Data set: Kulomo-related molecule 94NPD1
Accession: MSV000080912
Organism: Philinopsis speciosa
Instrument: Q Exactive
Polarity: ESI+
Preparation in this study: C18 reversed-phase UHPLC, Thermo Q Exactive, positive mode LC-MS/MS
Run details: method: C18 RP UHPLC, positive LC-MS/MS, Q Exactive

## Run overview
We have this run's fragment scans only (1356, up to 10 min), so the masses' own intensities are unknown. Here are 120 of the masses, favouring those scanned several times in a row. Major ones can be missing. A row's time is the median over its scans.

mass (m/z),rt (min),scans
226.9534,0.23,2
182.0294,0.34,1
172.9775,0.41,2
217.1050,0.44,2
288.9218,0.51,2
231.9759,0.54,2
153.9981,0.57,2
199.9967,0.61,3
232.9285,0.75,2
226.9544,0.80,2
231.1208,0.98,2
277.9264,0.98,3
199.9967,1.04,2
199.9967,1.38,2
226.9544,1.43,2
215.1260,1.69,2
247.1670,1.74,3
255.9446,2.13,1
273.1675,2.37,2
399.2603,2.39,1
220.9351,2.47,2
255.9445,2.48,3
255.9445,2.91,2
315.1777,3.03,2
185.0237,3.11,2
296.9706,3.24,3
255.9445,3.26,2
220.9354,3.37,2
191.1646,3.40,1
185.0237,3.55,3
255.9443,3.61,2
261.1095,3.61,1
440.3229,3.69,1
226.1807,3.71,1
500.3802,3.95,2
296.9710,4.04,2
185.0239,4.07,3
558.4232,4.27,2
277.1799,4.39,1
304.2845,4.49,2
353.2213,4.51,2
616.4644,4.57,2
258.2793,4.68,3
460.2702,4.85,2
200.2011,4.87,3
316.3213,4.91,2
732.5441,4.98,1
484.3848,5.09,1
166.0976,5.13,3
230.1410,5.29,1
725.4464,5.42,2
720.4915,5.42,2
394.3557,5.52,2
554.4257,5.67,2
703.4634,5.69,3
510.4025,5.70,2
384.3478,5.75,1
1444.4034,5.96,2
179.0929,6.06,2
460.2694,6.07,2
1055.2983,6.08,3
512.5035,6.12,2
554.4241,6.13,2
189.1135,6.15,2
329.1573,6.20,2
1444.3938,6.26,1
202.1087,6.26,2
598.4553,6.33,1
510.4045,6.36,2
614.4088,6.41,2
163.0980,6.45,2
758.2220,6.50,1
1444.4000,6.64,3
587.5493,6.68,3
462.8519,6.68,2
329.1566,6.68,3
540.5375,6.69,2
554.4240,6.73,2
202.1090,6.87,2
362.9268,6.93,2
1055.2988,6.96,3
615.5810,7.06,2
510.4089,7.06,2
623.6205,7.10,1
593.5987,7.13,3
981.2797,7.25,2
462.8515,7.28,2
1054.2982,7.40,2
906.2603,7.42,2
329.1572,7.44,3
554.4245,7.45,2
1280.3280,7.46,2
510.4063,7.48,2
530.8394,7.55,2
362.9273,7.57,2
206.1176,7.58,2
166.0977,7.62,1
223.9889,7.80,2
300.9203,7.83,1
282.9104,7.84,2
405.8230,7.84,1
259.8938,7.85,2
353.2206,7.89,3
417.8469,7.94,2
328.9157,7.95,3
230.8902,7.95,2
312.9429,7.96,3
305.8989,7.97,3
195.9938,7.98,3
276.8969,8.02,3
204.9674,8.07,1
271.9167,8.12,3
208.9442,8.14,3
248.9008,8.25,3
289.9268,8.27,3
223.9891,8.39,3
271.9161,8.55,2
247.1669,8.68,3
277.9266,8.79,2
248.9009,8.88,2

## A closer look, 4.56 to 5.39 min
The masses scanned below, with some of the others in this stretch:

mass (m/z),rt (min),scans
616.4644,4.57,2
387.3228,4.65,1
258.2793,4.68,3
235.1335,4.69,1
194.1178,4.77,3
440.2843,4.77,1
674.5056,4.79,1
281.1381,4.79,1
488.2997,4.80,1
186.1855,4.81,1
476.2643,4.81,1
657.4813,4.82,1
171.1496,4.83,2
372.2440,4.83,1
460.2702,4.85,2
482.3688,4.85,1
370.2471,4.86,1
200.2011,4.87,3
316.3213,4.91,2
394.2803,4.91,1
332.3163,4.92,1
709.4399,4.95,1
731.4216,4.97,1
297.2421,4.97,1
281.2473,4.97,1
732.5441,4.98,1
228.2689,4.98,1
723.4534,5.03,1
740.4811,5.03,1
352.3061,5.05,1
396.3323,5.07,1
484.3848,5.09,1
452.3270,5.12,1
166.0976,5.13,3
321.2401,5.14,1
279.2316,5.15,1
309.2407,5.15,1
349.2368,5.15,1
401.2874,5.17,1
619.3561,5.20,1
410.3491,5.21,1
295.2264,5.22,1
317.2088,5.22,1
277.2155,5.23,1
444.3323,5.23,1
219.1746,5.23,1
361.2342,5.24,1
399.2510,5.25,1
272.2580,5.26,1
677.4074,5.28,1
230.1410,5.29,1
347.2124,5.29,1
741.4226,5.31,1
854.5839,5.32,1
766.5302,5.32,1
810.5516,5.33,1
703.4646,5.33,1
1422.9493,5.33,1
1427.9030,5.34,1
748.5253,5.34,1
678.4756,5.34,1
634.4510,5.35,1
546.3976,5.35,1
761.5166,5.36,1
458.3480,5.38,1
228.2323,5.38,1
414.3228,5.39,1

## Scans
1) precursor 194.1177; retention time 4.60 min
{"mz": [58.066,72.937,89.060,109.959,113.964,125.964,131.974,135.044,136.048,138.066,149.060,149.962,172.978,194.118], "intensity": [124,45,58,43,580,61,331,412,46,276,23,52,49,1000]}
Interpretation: C11H16NO2+; most likely C11H15NO2 as [M+H]+. No structure assigned.

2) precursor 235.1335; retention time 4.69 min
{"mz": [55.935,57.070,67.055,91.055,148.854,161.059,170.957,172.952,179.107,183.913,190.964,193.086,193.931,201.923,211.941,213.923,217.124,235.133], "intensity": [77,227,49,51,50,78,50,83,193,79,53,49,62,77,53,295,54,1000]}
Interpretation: Ion formula probably C14H19O3+.

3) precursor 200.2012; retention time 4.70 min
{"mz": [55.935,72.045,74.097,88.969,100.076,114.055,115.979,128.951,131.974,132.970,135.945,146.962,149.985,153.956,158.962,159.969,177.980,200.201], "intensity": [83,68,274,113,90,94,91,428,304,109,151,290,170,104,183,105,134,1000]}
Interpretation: Ion formula probably C12H26NO+. A better scan would help confirm this. Some main peaks are unassigned, so the spectrum may be mixed.

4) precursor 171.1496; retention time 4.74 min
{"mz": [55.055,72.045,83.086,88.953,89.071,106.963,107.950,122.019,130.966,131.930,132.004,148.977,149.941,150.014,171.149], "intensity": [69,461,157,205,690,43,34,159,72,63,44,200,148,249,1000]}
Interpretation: Tentatively 3-Cyclohexyl-1,1-dimethylurea, CN(C)C(=O)NC1CCCCC1 (C9H18N2O, [M+H]+).
Annotated peaks:
- 171.149: precursor
- 89.071: C3H9N2O+ (loss of C6H10)
- 83.086: C6H11+ (loss of C3H8N2O)
- 72.045: C3H6NO+ (loss of C6H13N)
- 55.055: C4H7+ (loss of C5H12N2O)
Structure candidates for C9H18N2O [M+H]+, most likely first:
- 3-Cyclohexyl-1,1-dimethylurea, CN(C)C(=O)NC1CCCCC1 61%
- something else 39%

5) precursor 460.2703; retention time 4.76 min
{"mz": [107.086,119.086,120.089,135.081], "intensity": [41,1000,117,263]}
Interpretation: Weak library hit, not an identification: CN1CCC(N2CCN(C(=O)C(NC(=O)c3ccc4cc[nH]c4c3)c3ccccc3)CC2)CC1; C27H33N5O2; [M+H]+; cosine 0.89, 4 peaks. No confident formula.

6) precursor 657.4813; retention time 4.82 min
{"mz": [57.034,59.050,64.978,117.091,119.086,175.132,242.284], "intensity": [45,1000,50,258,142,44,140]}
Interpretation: Likely PPG (11), CC(O)COC(C)COC(C)COC(C)COC(C)COC(C)COC(C)COC(C)COC(C)COC(C)COC(C)CO (C33H68O12, [M+H]+).
Annotated peaks:
- 175.132: C9H19O3+
- 119.086: C9H11+
- 117.091: C6H13O2+
- 59.050: C3H7O+
- 57.034: C3H5O+
Structure candidates for C33H68O12 [M+H]+, most likely first:
- PPG (11), CC(O)COC(C)COC(C)COC(C)COC(C)COC(C)COC(C)COC(C)COC(C)COC(C)COC(C)CO 75%
- something else 25%

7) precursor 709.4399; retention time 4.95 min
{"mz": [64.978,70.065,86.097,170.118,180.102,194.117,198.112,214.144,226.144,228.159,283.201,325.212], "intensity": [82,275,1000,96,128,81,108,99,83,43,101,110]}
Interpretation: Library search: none. No confident formula. Low-mass fragments fit 86.097 C5H12N+, 70.065 C4H8N+.

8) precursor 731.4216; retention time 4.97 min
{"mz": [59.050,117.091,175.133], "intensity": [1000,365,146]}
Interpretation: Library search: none. Tentative formulas, best first: C37H63O14+ 0.17. Low-mass fragments fit 59.050 C3H7O+.

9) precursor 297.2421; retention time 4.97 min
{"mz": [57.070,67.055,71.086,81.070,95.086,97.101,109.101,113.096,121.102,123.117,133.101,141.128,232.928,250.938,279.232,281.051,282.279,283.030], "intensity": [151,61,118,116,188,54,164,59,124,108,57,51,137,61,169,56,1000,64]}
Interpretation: Composition C18H33O3+; not identified further. Some main peaks are unassigned, so the spectrum may be mixed.

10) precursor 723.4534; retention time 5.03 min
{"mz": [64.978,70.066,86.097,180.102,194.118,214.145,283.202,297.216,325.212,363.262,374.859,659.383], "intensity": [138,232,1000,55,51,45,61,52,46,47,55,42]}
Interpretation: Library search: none. No confident formula. Low-mass fragments fit 86.097 C5H12N+, 70.066 C4H8N+.

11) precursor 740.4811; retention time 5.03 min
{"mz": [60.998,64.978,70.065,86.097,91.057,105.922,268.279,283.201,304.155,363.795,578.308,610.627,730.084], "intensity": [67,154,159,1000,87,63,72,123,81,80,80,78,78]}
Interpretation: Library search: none. No confident formula. Low-mass fragments fit 86.097 C5H12N+, 70.065 C4H8N+.

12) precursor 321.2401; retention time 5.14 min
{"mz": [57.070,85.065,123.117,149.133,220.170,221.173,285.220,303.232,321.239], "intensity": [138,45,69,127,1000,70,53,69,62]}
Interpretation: Composition C18H34NaO3+; not identified further. Another ion of the same compound would help confirm this. Some main peaks are unassigned, so the spectrum may be mixed.

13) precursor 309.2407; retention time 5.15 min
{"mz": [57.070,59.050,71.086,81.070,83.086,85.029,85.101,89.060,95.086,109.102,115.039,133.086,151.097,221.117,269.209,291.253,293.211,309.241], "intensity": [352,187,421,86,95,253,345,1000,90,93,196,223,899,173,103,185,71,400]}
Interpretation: Ion formula probably C19H33O3+. This spectrum alone may not be enough to confirm it.
Annotated peaks:
- 309.241: precursor
- 293.211: C18H29O3+ (loss of CH4)
- 269.209: C16H29O3+ (loss of C3H4)
- 115.039: C5H7O3+ (loss of C14H26)
- 109.102: C8H13+
- 95.086: C7H11+
- 85.101: C6H13+
- 85.029: C4H5O2+
- 83.086: C6H11+
- 81.070: C6H9+
- 71.086: C5H11+
- 59.050: C3H7O+
- 57.070: C4H9+

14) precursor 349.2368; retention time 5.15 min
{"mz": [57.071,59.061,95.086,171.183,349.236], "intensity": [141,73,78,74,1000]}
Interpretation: Ion formula probably C21H33O4+.
Annotated peaks:
- 349.236: precursor
- 95.086: C7H11+
- 57.071: C4H9+
Structure candidates for C21H32O4 [M+H]+, most likely first:
- [2-(3-methylbutanoyloxy)phenyl] decanoate, CCCCCCCCCC(=O)Oc1ccccc1OC(=O)CC(C)C 10%
- something else 90%

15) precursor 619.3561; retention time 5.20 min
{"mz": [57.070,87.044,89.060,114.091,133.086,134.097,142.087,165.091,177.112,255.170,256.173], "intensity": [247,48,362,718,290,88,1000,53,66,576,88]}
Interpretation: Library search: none. No confident formula. Low-mass fragments fit 134.097 C9H12N+, 89.060 C4H9O2+, 57.070 C4H9+.

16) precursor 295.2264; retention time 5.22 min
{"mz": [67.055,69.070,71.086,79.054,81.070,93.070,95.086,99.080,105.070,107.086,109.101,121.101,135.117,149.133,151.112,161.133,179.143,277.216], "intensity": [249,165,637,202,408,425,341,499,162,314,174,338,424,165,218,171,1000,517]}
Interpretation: Lipid FA 18:3;O (C18H30O3, [M+H]+), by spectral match. The places of the oxygens and of any double bond are not determined.
Annotated peaks:
- 277.216: C18H29O2+ (loss of H2O)
- 179.143: C12H19O+ (loss of C6H12O2)
- 161.133: C12H17+ (loss of C6H14O3)
- 151.112: C10H15O+ (loss of C8H16O2)
- 149.133: C11H17+ (loss of C7H14O3)
- 135.117: C10H15+ (loss of C8H16O3)
- 121.101: C9H13+ (loss of C9H18O3)
- 109.101: C8H13+ (loss of C10H18O3)
- 107.086: C8H11+ (loss of C10H20O3)
- 105.070: C8H9+ (loss of C10H22O3)
- 99.080: C6H11O+ (loss of C12H20O2)
- 95.086: C7H11+
- 93.070: C7H9+
- 81.070: C6H9+
- 79.054: C6H7+
- 71.086: C5H11+
- 69.070: C5H9+
- 67.055: C5H7+

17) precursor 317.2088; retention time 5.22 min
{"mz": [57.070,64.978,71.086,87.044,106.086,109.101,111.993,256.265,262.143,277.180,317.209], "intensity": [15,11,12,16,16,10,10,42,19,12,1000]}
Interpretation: Appears at about the same time as scan 16, and the two masses fit one molecule, C18H30O3, as [M+H]+ there and [M+Na]+ here. So this ion is probably C18H30NaO3+.

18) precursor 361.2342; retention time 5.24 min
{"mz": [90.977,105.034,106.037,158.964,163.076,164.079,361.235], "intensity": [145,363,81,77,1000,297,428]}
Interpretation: Ion formula probably C20H34NaO4+.
Annotated peaks:
- 361.235: precursor
- 163.076: C10H11O2+
- 105.034: C7H5O+

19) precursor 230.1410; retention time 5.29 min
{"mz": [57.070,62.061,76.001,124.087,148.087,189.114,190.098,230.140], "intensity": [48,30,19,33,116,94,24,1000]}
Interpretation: Ion formula probably C12H16N5+.
Annotated peaks:
- 230.140: precursor
- 189.114: C10H13N4+ (loss of C2H3N)
- 148.087: C8H10N3+ (loss of C4H6N2)
- 124.087: C6H10N3+ (loss of C6H6N2)
- 57.070: C4H9+ (loss of C8H7N5)

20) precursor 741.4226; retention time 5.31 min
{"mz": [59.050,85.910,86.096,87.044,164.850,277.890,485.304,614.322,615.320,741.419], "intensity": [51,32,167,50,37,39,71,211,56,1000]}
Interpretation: C38H62KN4O8+; most likely C38H62N4O8 as [M+K]+. No structure assigned. Another ion of the same compound would help confirm this.
Annotated peaks:
- 741.419: precursor
- 87.044: C4H7O2+
- 86.096: C5H12N+
- 59.050: C3H7O+

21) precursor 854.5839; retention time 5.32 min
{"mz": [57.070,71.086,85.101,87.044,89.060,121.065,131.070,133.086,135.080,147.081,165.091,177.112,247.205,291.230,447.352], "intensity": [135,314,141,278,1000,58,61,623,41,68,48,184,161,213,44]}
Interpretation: Tentatively CCCCCCCCCc1ccc(OCCOCCOCCOCCOCCOCCOCCOCCOCCOCCOCCOCCOCCOCCO)cc1 or a related isomer (C43H80O15, [M+NH4]+).
Annotated peaks:
- 291.230: C19H31O2+
- 247.205: C17H27O+
- 177.112: C8H17O4+
- 165.091: C10H13O2+
- 147.081: C10H11O+
- 135.080: C9H11O+
- 133.086: C6H13O3+
- 131.070: C6H11O3+
- 121.065: C8H9O+
- 89.060: C4H9O2+
- 87.044: C4H7O2+
- 85.101: C6H13+
- 71.086: C5H11+
- 57.070: C4H9+
Structure candidates for C43H80O15 [M+NH4]+, most likely first:
- CCCCCCCCCc1ccc(OCCOCCOCCOCCOCCOCCOCCOCCOCCOCCOCCOCCOCCOCCO)cc1 33%
- CCC(C)CCC(CC)c1ccc(OCCOCCOCCOCCOCCOCCOCCOCCOCCOCCOCCOCCOCCOCCO)cc1 6%
- CCCCCCC(C)(C)c1ccc(OCCOCCOCCOCCOCCOCCOCCOCCOCCOCCOCCOCCOCCOCCO)cc1 4%
- something else 57%

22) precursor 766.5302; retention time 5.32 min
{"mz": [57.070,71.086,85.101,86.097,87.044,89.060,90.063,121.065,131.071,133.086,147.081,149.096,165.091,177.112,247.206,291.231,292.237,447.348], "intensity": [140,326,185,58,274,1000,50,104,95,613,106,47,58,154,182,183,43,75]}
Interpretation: Tentatively CCCCCCCCCc1ccc(OCCOCCOCCOCCOCCOCCOCCOCCOCCOCCOCCOCCO)cc1 or a related isomer (C39H72O13, [M+NH4]+).
Annotated peaks:
- 291.231: C19H31O2+
- 247.206: C17H27O+
- 177.112: C8H17O4+
- 165.091: C10H13O2+
- 149.096: C10H13O+
- 147.081: C10H11O+
- 133.086: C6H13O3+
- 131.071: C6H11O3+
- 121.065: C8H9O+
- 89.060: C4H9O2+
- 87.044: C4H7O2+
- 85.101: C6H13+
- 71.086: C5H11+
- 57.070: C4H9+
Structure candidates for C39H72O13 [M+NH4]+, most likely first:
- CCCCCCCCCc1ccc(OCCOCCOCCOCCOCCOCCOCCOCCOCCOCCOCCOCCO)cc1 33%
- CCCCCCC(C)(C)c1ccc(OCCOCCOCCOCCOCCOCCOCCOCCOCCOCCOCCOCCO)cc1 4%
- something else 63%

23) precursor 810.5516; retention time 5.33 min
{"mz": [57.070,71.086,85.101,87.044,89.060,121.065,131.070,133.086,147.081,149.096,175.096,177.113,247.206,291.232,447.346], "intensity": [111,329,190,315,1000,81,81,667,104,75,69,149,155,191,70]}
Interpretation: Tentatively CCCCCCCCCc1ccc(OCCOCCOCCOCCOCCOCCOCCOCCOCCOCCOCCOCCOCCO)cc1 or a related isomer (C41H76O14, [M+NH4]+).
Annotated peaks:
- 291.232: C19H31O2+
- 247.206: C17H27O+
- 177.113: C8H17O4+
- 175.096: C8H15O4+
- 149.096: C10H13O+
- 147.081: C10H11O+
- 133.086: C6H13O3+
- 131.070: C6H11O3+
- 121.065: C8H9O+
- 89.060: C4H9O2+
- 87.044: C4H7O2+
- 85.101: C6H13+
- 71.086: C5H11+
- 57.070: C4H9+
Structure candidates for C41H76O14 [M+NH4]+, most likely first:
- CCCCCCCCCc1ccc(OCCOCCOCCOCCOCCOCCOCCOCCOCCOCCOCCOCCOCCO)cc1 23%
- CCCCCCC(C)(C)c1ccc(OCCOCCOCCOCCOCCOCCOCCOCCOCCOCCOCCOCCOCCO)cc1 5%
- CCC(C)CCC(CC)c1ccc(OCCOCCOCCOCCOCCOCCOCCOCCOCCOCCOCCOCCOCCO)cc1 5%
- CCCCCC(C)(CC)c1ccc(OCCOCCOCCOCCOCCOCCOCCOCCOCCOCCOCCOCCOCCO)cc1 3%
- something else 64%

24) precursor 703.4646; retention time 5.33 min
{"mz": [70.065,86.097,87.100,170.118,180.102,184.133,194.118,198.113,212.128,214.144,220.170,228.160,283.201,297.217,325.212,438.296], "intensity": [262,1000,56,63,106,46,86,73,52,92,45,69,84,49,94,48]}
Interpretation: Comes out with scan 20, and the two masses fit one molecule, C38H62N4O8, as [M+K]+ there and [M+H]+ here. Tentatively C#CCCCC1OC(=O)C(C(C)CC)N(C)C(=O)C2CCCN2C(=O)C(C(C)C)OC(=O)C(C(C)CC)N(C)C(=O)C(C(C)C)NC(=O)C1C or a related isomer (C38H62N4O8, [M+H]+). Class: Peptidomimetics.
Annotated peaks:
- 325.212: C17H29N2O4+
- 283.201: C15H27N2O3+
- 228.160: C12H22NO3+
- 220.170: C14H22NO+
- 214.144: C11H20NO3+
- 212.128: C11H18NO3+
- 198.113: C10H16NO3+
- 194.118: C11H16NO2+
- 184.133: C10H18NO2+
- 180.102: C10H14NO2+
- 170.118: C9H16NO2+
- 86.097: C5H12N+
- 70.065: C4H8N+

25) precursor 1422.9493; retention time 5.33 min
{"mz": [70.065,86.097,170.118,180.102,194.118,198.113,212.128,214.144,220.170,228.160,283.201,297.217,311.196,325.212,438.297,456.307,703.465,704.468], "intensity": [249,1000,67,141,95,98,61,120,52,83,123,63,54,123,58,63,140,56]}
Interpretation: Comes out with scan 24, and the two masses fit one molecule, C38H62N4O8, as [M+H]+ there and [2M+NH4]+ here. Tentatively C#CCCCC1OC(=O)C(C(C)CC)N(C)C(=O)C2CCCN2C(=O)C(C(C)C)OC(=O)C(C(C)CC)N(C)C(=O)C(C(C)C)NC(=O)C1C or a related isomer (C38H62N4O8, [2M+NH4]+). Class: Peptidomimetics. Another ion of the same compound would help confirm this.
Annotated peaks:
- 228.160: C12H22NO3+
- 220.170: C14H22NO+
- 214.144: C11H20NO3+
- 212.128: C11H18NO3+
- 198.113: C10H16NO3+
- 194.118: C11H16NO2+
- 180.102: C10H14NO2+
- 170.118: C9H16NO2+
- 86.097: C5H12N+
- 70.065: C4H8N+

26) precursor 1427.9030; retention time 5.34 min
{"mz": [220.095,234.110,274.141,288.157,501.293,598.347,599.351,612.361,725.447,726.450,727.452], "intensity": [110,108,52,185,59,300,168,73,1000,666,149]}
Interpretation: Comes out with scan 24, and together they fit one molecule, C38H62N4O8, as [M+H]+ there and [2M+Na]+ here. So this ion is probably C76H124N8NaO16+.

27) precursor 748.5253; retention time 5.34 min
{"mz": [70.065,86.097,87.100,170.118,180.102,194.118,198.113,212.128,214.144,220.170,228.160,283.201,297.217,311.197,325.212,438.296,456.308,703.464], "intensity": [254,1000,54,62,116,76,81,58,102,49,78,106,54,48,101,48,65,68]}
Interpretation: C40H70N5O8+; most likely C40H66N4O8 as [M+NH4]+. No structure assigned.
Annotated peaks:
- 703.464: C38H63N4O8+ (loss of C2H7N)
- 311.197: C16H27N2O4+
- 283.201: C15H27N2O3+
- 228.160: C12H22NO3+
- 220.170: C14H22NO+
- 214.144: C11H20NO3+
- 212.128: C11H18NO3+
- 198.113: C10H16NO3+
- 194.118: C11H16NO2+
- 180.102: C10H14NO2+
- 170.118: C9H16NO2+
- 86.097: C5H12N+
- 70.065: C4H8N+

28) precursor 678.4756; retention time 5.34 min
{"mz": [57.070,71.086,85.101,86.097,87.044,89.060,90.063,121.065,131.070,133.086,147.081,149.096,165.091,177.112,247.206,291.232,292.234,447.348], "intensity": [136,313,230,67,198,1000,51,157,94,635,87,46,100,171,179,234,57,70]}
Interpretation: C35H68NO11+; most likely C35H64O11 as [M+NH4]+. No structure assigned. Class: Phenol ethers.
Annotated peaks:
- 291.232: C19H31O2+
- 247.206: C17H27O+
- 177.112: C8H17O4+
- 165.091: C10H13O2+
- 149.096: C10H13O+
- 147.081: C10H11O+
- 133.086: C6H13O3+
- 131.070: C6H11O3+
- 121.065: C8H9O+
- 89.060: C4H9O2+
- 87.044: C4H7O2+
- 85.101: C6H13+
- 71.086: C5H11+
- 57.070: C4H9+
Structure candidates for C35H64O11 [M+NH4]+, most likely first:
- CCCCCCCCCc1ccc(OCCOCCOCCOCCOCCOCCOCCOCCOCCOCCO)cc1 29%
- CCCCCCC(C)(C)c1ccc(OCCOCCOCCOCCOCCOCCOCCOCCOCCOCCO)cc1 14%
- CC(C)C(C)CC(C)(C)c1ccc(OCCOCCOCCOCCOCCOCCOCCOCCOCCOCCO)cc1 6%
- CC(C)CCCCCCc1ccc(OCCOCCOCCOCCOCCOCCOCCOCCOCCOCCO)cc1 3%
- something else 48%

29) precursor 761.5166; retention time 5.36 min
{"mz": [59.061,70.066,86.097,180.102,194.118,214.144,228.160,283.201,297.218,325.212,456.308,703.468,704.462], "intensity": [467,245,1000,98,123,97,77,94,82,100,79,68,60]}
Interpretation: Ion formula probably C40H69N6O8+. Another ion of the same compound would help confirm this.
Annotated peaks:
- 704.462: C37H62N5O8+ (loss of C3H7N)
- 703.468: C38H63N4O8+ (loss of C2H6N2)
- 297.218: C16H29N2O3+
- 283.201: C15H27N2O3+
- 228.160: C12H22NO3+
- 214.144: C11H20NO3+
- 194.118: C11H16NO2+
- 180.102: C10H14NO2+
- 86.097: C5H12N+
- 70.066: C4H8N+
- 59.061: C2H7N2+

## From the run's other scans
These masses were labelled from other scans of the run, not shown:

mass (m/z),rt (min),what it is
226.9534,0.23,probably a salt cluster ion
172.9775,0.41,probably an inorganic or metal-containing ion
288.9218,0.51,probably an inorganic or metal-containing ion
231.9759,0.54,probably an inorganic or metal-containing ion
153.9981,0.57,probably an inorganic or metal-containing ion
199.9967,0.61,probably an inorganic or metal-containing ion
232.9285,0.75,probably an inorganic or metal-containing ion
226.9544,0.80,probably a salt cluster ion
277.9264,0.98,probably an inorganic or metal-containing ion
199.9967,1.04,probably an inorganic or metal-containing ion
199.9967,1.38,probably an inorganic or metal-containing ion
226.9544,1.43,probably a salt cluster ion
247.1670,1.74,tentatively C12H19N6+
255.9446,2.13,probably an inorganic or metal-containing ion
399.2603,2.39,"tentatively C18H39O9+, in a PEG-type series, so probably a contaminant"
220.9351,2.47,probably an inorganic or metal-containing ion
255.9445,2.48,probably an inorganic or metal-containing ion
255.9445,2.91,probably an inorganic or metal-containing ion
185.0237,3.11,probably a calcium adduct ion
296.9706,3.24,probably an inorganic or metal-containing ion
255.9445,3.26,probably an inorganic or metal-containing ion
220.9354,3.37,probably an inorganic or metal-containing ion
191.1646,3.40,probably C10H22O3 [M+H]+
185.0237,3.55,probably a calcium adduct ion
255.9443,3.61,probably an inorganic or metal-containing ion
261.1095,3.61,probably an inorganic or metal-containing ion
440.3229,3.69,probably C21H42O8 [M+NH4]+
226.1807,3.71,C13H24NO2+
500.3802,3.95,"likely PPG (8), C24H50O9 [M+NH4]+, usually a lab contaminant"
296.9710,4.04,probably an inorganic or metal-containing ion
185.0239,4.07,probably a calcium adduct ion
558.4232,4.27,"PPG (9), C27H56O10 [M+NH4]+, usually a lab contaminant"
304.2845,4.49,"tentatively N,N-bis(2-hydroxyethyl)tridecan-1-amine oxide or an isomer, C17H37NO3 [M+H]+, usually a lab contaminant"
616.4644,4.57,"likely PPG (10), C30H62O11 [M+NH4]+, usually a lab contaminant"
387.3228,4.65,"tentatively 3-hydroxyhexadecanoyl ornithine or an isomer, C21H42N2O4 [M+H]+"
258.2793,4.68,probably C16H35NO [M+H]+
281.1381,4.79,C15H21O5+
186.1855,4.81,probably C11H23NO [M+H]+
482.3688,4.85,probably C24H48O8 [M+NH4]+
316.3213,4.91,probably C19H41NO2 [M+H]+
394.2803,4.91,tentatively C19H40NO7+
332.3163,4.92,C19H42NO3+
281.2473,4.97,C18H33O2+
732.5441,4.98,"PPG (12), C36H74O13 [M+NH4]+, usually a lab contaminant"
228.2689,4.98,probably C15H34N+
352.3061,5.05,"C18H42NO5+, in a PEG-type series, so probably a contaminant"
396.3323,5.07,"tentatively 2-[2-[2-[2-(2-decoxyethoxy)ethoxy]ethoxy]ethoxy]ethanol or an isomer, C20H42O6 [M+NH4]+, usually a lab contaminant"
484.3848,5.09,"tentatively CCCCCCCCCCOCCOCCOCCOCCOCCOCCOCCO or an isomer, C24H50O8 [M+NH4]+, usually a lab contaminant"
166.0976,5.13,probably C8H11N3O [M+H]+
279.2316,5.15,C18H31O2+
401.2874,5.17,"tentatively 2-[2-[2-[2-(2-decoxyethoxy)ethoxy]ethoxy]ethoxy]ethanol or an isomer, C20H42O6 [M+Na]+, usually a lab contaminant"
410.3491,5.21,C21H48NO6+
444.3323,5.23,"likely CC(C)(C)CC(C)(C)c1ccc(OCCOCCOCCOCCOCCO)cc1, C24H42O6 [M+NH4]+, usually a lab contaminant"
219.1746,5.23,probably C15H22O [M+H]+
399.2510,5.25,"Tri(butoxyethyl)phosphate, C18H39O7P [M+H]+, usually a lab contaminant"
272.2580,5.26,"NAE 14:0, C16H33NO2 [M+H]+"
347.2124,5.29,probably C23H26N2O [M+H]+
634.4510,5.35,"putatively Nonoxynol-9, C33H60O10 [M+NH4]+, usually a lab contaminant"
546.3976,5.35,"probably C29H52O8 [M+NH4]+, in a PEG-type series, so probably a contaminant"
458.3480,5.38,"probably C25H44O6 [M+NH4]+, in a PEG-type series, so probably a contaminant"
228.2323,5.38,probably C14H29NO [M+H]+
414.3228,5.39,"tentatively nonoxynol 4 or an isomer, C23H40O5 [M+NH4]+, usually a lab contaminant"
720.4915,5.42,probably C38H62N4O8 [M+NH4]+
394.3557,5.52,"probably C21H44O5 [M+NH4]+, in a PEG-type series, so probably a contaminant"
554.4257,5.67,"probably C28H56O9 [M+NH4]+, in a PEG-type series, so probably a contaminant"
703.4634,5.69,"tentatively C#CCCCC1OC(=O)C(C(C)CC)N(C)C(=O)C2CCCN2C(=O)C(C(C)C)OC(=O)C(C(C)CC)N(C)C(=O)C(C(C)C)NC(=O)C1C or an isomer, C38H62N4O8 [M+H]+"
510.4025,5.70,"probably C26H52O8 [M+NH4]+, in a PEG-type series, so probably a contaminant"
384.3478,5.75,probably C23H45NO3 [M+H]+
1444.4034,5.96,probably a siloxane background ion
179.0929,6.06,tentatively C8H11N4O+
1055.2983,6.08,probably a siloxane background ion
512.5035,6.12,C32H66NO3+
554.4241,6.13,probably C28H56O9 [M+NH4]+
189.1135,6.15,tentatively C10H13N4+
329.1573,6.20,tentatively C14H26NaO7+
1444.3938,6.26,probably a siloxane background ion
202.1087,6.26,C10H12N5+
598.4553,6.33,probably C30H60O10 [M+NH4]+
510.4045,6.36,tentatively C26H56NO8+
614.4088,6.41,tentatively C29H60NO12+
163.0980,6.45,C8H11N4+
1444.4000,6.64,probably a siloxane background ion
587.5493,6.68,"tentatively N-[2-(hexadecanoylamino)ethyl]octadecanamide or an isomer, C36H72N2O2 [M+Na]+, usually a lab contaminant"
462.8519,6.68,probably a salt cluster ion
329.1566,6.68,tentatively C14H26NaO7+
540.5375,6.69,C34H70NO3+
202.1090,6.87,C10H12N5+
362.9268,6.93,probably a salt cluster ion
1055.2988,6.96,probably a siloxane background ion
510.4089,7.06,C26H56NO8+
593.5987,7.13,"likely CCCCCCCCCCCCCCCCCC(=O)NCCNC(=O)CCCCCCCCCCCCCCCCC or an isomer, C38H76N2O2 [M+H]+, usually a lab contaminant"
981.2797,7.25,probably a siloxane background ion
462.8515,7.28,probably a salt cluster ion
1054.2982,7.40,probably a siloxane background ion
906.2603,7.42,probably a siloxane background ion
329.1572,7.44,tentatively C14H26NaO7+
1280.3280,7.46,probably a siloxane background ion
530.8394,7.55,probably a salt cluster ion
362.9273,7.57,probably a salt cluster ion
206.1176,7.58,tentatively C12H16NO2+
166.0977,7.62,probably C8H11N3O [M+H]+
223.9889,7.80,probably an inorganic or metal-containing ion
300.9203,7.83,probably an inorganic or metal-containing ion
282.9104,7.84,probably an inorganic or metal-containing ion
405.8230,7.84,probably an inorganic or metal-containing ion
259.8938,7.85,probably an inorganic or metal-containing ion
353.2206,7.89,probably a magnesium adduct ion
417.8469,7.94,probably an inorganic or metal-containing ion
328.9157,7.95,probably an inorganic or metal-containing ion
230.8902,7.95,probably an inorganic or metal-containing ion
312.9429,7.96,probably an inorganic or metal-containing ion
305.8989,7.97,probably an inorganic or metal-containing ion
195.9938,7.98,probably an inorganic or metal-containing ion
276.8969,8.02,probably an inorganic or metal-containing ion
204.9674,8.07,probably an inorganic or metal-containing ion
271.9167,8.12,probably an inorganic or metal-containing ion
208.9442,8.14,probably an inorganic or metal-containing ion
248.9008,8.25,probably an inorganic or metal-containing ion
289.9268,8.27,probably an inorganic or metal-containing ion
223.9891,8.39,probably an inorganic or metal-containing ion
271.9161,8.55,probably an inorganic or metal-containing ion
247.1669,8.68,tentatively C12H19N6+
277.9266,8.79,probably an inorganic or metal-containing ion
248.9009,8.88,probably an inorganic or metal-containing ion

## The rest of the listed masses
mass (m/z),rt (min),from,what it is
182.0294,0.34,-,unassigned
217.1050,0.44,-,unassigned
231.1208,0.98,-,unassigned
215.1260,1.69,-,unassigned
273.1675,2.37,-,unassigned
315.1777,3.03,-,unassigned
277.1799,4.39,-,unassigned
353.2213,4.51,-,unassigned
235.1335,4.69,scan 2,tentatively C14H19O3+
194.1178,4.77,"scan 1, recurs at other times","probably C11H15NO2 [M+H]+ (perhaps background, or a peak's tail)"
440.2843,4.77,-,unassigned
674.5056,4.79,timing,"probably [M+NH4]+ of the molecule that gives 657.4813 (likely PPG (11)), usually a lab contaminant"
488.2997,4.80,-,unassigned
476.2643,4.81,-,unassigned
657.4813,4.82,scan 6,"likely PPG (11), C33H68O12 [M+H]+, usually a lab contaminant"
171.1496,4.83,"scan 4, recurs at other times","tentatively 3-Cyclohexyl-1,1-dimethylurea, C9H18N2O [M+H]+ (perhaps background, or a peak's tail)"
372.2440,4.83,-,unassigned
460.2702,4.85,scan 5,unassigned
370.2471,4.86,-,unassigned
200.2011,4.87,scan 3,tentatively C12H26NO+ (the spectrum may be mixed)
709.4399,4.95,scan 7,unassigned
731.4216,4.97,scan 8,unassigned
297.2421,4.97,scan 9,probably C18H33O3+ (the spectrum may be mixed)
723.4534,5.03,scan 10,unassigned
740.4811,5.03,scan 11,unassigned
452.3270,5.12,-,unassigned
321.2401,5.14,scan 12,probably C18H34NaO3+ (the spectrum may be mixed)
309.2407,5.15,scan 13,tentatively C19H33O3+
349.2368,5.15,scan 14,tentatively C21H33O4+
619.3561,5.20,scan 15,unassigned
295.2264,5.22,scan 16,"putatively FA 18:3;O, C18H30O3 [M+H]+"
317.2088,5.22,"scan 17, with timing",probably [M+Na]+ of the molecule that gives 295.2264 (putatively FA 18:3;O)
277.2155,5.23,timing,probably [M+H-H2O]+ of the molecule that gives 295.2264 (putatively FA 18:3;O)
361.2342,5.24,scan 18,tentatively C20H34NaO4+
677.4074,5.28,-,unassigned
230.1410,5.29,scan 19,tentatively C12H16N5+
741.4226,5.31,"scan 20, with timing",probably [M+K]+ of the molecule that gives 703.4646 (C38H62N4O8)
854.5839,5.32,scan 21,"tentatively CCCCCCCCCc1ccc(OCCOCCOCCOCCOCCOCCOCCOCCOCCOCCOCCOCCOCCOCCO)cc1 or an isomer, C43H80O15 [M+NH4]+, usually a lab contaminant"
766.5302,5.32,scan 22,"tentatively CCCCCCCCCc1ccc(OCCOCCOCCOCCOCCOCCOCCOCCOCCOCCOCCOCCO)cc1 or an isomer, C39H72O13 [M+NH4]+, usually a lab contaminant"
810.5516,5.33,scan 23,"tentatively CCCCCCCCCc1ccc(OCCOCCOCCOCCOCCOCCOCCOCCOCCOCCOCCOCCOCCO)cc1 or an isomer, C41H76O14 [M+NH4]+, usually a lab contaminant"
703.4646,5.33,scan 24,"tentatively C#CCCCC1OC(=O)C(C(C)CC)N(C)C(=O)C2CCCN2C(=O)C(C(C)C)OC(=O)C(C(C)CC)N(C)C(=O)C(C(C)C)NC(=O)C1C or an isomer, C38H62N4O8 [M+H]+"
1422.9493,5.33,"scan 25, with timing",probably [2M+NH4]+ of the molecule that gives 703.4646 (C38H62N4O8)
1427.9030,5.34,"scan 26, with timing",probably [2M+Na]+ of the molecule that gives 703.4646 (C38H62N4O8)
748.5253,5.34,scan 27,probably C40H66N4O8 [M+NH4]+
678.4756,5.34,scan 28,"probably C35H64O11 [M+NH4]+, in a PEG-type series, so probably a contaminant"
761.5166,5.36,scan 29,tentatively C40H69N6O8+
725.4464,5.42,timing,probably [M+Na]+ of the molecule that gives 720.4915 (C38H62N4O8)
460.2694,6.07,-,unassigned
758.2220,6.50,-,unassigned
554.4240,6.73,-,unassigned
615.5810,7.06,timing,"probably [M+Na]+ of the molecule that gives 593.5987 (C38H76N2O2), usually a lab contaminant"
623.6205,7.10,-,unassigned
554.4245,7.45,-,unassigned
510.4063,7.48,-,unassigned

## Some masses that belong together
- At 4.82 min, 2 masses probably come from one molecule, likely PPG (11) (C33H68O12), usually a lab contaminant: 657.4813 [M+H]+ and 674.5056 [M+NH4]+.
- At 5.22 min, 3 masses probably come from one molecule, putatively FA 18:3;O (C18H30O3): 295.2264 [M+H]+, 317.2088 [M+Na]+ and 277.2155 [M+H-H2O]+.
- At 5.33 min, 4 masses probably come from one molecule, tentatively C#CCCCC1OC(=O)C(C(C)CC)N(C)C(=O)C2CCCN2C(=O)C(C(C)C)OC(=O)C(C(C)CC)N(C)C(=O)C(C(C)C)NC(=O)C1C or an isomer (C38H62N4O8): 703.4646 [M+H]+, 741.4226 [M+K]+, 1427.9030 [2M+Na]+ and 1422.9493 [2M+NH4]+.
- At 5.42 min, 2 masses probably come from one molecule, C38H62N4O8: 720.4915 [M+NH4]+ and 725.4464 [M+Na]+.
- At 7.13 min, 2 masses probably come from one molecule, likely CCCCCCCCCCCCCCCCCC(=O)NCCNC(=O)CCCCCCCCCCCCCCCCC or an isomer (C38H76N2O2), usually a lab contaminant: 593.5987 [M+H]+ and 615.5810 [M+Na]+.